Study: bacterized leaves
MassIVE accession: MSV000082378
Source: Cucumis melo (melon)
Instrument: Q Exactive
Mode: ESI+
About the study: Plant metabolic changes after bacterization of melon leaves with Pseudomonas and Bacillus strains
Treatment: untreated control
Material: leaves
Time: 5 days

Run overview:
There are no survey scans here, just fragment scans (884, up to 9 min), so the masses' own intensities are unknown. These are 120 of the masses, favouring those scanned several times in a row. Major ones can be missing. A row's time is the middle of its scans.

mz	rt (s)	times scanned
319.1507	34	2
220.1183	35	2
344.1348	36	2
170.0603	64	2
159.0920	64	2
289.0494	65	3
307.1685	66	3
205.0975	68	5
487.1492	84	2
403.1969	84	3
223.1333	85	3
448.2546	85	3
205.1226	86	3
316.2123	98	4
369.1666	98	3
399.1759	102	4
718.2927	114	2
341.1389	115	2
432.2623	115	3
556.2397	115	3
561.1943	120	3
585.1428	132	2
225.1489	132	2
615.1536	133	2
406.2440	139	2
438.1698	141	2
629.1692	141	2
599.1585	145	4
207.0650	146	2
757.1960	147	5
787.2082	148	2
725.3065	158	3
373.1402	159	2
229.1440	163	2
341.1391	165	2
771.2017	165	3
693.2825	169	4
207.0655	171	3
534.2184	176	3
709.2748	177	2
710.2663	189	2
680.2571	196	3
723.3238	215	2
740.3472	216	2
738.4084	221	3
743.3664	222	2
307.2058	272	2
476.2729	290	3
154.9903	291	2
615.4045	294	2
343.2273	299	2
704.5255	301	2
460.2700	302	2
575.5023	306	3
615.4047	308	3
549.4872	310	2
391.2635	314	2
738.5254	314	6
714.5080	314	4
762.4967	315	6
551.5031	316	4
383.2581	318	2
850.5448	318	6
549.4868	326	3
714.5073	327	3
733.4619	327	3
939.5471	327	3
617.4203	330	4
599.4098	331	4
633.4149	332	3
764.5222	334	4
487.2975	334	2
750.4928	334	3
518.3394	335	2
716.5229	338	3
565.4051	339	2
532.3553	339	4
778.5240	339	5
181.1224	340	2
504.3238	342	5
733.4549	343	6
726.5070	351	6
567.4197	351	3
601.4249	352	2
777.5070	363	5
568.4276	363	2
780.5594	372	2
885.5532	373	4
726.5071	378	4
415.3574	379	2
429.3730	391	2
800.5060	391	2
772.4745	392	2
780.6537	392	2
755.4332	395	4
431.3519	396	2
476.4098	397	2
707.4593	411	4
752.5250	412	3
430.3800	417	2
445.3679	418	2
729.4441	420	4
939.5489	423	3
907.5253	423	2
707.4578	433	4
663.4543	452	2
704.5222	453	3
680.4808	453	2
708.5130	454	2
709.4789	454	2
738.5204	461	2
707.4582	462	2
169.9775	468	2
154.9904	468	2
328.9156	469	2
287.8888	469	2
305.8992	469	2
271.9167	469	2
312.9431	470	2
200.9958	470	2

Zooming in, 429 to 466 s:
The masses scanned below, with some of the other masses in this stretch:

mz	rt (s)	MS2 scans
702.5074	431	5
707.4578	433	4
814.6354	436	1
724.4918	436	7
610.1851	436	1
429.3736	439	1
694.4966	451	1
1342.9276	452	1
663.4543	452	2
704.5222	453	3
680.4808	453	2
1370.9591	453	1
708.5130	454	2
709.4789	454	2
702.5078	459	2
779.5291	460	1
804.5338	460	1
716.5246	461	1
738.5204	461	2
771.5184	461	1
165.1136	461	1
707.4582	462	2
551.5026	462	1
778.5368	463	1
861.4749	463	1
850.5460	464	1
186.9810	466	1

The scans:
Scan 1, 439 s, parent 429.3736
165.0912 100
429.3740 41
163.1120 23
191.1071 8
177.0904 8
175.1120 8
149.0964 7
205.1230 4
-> Ion formula C29H49O2+; adduct and structure open. Class: Prenol lipids.
Fragment ions:
  429.3740 C29H49O2+ precursor
  205.1230 C13H17O2+
  191.1071 C12H15O2+
  177.0904 C11H13O2+
  175.1120 C12H15O+
  165.0912 C10H13O2+
  163.1120 C11H15O+
  149.0964 C10H13O+

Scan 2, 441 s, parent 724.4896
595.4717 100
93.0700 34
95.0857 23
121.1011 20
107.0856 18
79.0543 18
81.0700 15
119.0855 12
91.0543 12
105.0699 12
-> Ion formula C38H72NNaO8P+; adduct and structure open. Another ion of the same compound would help confirm this.
Fragment ions:
  121.1011 C9H13+
  119.0855 C9H11+
  107.0856 C8H11+
  105.0699 C8H9+
  95.0857 C7H11+
  93.0700 C7H9+
  91.0543 C7H7+
  81.0700 C6H9+
  79.0543 C6H7+

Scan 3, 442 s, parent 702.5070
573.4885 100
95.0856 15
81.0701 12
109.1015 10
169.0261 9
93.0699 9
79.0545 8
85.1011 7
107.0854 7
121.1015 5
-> Ion formula C38H73NO8P+; adduct and structure open. Class: Glycerophospholipids.
Fragment ions:
  573.4885 C37H65O4+
  169.0261 C4H10O5P+
  121.1015 C9H13+
  109.1015 C8H13+
  107.0854 C8H11+
  95.0856 C7H11+
  93.0699 C7H9+
  85.1011 C6H13+
  81.0701 C6H9+
  79.0545 C6H7+

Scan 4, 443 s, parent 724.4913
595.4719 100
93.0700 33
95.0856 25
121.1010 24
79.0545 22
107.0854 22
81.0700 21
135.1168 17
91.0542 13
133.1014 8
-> Ion formula C38H72NNaO8P+; adduct and structure open. Another ion of the same compound would help confirm this.
Fragment ions:
  135.1168 C10H15+
  133.1014 C10H13+
  121.1010 C9H13+
  107.0854 C8H11+
  95.0856 C7H11+
  93.0700 C7H9+
  91.0542 C7H7+
  81.0700 C6H9+
  79.0545 C6H7+

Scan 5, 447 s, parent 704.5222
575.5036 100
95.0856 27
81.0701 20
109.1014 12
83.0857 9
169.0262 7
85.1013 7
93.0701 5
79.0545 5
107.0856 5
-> Ion formula C38H75NO8P+; adduct and structure open. Class: Glycerophospholipids.
Fragment ions:
  575.5036 C37H67O4+
  169.0262 C4H10O5P+
  109.1014 C8H13+
  107.0856 C8H11+
  95.0856 C7H11+
  93.0701 C7H9+
  85.1013 C6H13+
  83.0857 C6H11+
  81.0701 C6H9+
  79.0545 C6H7+

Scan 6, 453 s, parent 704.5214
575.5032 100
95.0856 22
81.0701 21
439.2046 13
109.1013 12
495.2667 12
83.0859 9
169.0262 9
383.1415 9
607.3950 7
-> Ion formula C38H75NO8P+; adduct and structure open. Class: Glycerophospholipids.
Fragment ions:
  575.5032 C37H67O4+
  169.0262 C4H10O5P+
  109.1013 C8H13+
  95.0856 C7H11+
  83.0859 C6H11+
  81.0701 C6H9+

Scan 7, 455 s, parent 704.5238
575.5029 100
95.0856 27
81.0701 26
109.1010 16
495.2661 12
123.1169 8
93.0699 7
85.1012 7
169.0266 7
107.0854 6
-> Ion formula C38H75NO8P+; adduct and structure open. Class: Glycerophospholipids.
Fragment ions:
  575.5029 C37H67O4+
  169.0266 C4H10O5P+
  123.1169 C9H15+
  109.1010 C8H13+
  107.0854 C8H11+
  95.0856 C7H11+
  93.0699 C7H9+
  85.1012 C6H13+
  81.0701 C6H9+

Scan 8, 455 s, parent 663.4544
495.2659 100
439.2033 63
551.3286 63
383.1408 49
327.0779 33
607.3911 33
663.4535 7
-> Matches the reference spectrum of Tris(2,4-di-tert-butylphenyl)phosphate. Formula C42H63O4P, ion [M+H]+, structure CC(C)(C)c1ccc(OP(=O)(Oc2ccc(C(C)(C)C)cc2C(C)(C)C)Oc2ccc(C(C)(C)C)cc2C(C)(C)C)c(C(C)(C)C)c1. (Organic acids and derivatives > Organic phosphoric acids and derivatives).
Fragment ions:
  663.4535 C42H64O4P+ precursor
  607.3911 C38H56O4P+
  551.3286 C34H48O4P+
  495.2659 C30H40O4P+
  439.2033 C26H32O4P+
  383.1408 C22H24O4P+

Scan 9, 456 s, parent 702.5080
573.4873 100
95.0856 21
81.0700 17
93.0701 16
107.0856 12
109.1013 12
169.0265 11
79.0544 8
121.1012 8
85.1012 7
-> Ion formula C38H73NO8P+; adduct and structure open. Class: Glycerophospholipids.
Fragment ions:
  573.4873 C37H65O4+
  169.0265 C4H10O5P+
  121.1012 C9H13+
  109.1013 C8H13+
  107.0856 C8H11+
  95.0856 C7H11+
  93.0701 C7H9+
  85.1012 C6H13+
  81.0700 C6H9+
  79.0544 C6H7+

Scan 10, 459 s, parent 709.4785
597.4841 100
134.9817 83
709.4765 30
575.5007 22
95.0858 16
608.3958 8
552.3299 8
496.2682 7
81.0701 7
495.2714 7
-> Likely formula C38H71O8P ([M+Na]+, ion C38H71NaO8P+). Class: Glycerophospholipids.
Fragment ions:
  709.4765 C38H71NaO8P+ precursor
  575.5007 C35H68NaO4+
  134.9817 CH5NaO4P+
  95.0858 C7H11+
  81.0701 C6H9+

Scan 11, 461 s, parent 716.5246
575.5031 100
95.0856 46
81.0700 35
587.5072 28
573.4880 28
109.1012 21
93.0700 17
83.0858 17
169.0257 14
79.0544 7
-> Lipid: PE 34:2 (C39H74NO8P, [M+H]+).
Fragment ions:
  575.5031 C37H67O4+
  573.4880 C37H65O4+
  169.0257 C4H10O5P+
  109.1012 C8H13+
  95.0856 C7H11+
  93.0700 C7H9+
  83.0858 C6H11+
  81.0700 C6H9+
  79.0544 C6H7+

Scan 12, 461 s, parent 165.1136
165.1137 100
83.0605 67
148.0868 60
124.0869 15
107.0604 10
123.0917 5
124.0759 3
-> Ion formula C8H13N4+; adduct and structure open.
Fragment ions:
  165.1137 C8H13N4+ precursor
  148.0868 C8H10N3+
  124.0869 C6H10N3+
  123.0917 C7H11N2+
  107.0604 C6H7N2+
  83.0605 C4H7N2+

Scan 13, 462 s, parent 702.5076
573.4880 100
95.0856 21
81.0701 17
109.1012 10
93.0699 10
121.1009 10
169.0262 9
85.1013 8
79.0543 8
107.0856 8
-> Ion formula C38H73NO8P+; adduct and structure open. Class: Glycerophospholipids.
Fragment ions:
  573.4880 C37H65O4+
  169.0262 C4H10O5P+
  121.1009 C9H13+
  109.1012 C8H13+
  107.0856 C8H11+
  95.0856 C7H11+
  93.0699 C7H9+
  85.1013 C6H13+
  81.0701 C6H9+
  79.0543 C6H7+

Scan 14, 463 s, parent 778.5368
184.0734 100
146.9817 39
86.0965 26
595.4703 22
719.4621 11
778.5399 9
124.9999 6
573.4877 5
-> Ion formula C42H78NNaO8P+; adduct and structure open. Class: Glycerophospholipids.
Fragment ions:
  778.5399 C42H78NNaO8P+ precursor
  719.4621 C39H69NaO8P+
  146.9817 C2H5NaO4P+
  86.0965 C5H12N+

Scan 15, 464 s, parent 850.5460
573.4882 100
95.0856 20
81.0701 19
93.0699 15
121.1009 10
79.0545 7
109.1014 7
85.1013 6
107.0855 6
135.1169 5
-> Lipid: PI 34:3 (C43H77O13P, [M+NH4]+).
Fragment ions:
  573.4882 C37H65O4+
  135.1169 C10H15+
  121.1009 C9H13+
  109.1014 C8H13+
  107.0855 C8H11+
  95.0856 C7H11+
  93.0699 C7H9+
  85.1013 C6H13+
  81.0701 C6H9+
  79.0545 C6H7+

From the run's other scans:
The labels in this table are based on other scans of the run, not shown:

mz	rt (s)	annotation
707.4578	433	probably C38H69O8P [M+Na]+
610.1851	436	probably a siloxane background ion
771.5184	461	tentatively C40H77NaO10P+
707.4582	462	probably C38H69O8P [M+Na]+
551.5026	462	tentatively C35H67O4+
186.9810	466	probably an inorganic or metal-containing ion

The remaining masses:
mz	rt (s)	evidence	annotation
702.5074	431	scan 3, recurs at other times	C38H73NO8P+ (perhaps background, or a peak's tail)
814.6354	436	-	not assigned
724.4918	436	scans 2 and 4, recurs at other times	probably C38H72NNaO8P+ (perhaps background, or a peak's tail)
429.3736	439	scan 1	C29H49O2+
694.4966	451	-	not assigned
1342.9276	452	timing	probably [2M+NH4]+ of the molecule that gives 663.4543 (putatively Tris(2,4-di-tert-butylphenyl)phosphate), usually a lab contaminant
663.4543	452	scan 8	putatively Tris(2,4-di-tert-butylphenyl)phosphate, C42H63O4P [M+H]+, usually a lab contaminant
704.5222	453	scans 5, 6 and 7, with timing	probably [M+NH4]+ of the molecule that gives 709.4789 (C38H71O8P)
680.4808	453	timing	probably [M+NH4]+ of the molecule that gives 663.4543 (putatively Tris(2,4-di-tert-butylphenyl)phosphate), usually a lab contaminant
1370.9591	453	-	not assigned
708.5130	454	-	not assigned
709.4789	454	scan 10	probably C38H71O8P [M+Na]+
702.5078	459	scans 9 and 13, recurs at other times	C38H73NO8P+ (perhaps background, or a peak's tail)
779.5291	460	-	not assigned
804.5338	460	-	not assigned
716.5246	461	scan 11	PE 34:2, C39H74NO8P [M+H]+
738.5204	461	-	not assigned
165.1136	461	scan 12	C8H13N4+
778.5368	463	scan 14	C42H78NNaO8P+
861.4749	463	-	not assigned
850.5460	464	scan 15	PI 34:3, C43H77O13P [M+NH4]+

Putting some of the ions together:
- At 452 s, 3 masses probably come from one molecule, putatively Tris(2,4-di-tert-butylphenyl)phosphate (C42H63O4P), usually a lab contaminant: 663.4543 [M+H]+, 680.4808 [M+NH4]+ and 1342.9276 [2M+NH4]+.
- At 454 s, 2 masses probably come from one molecule, C38H71O8P: 709.4789 [M+Na]+ and 704.5222 [M+NH4]+.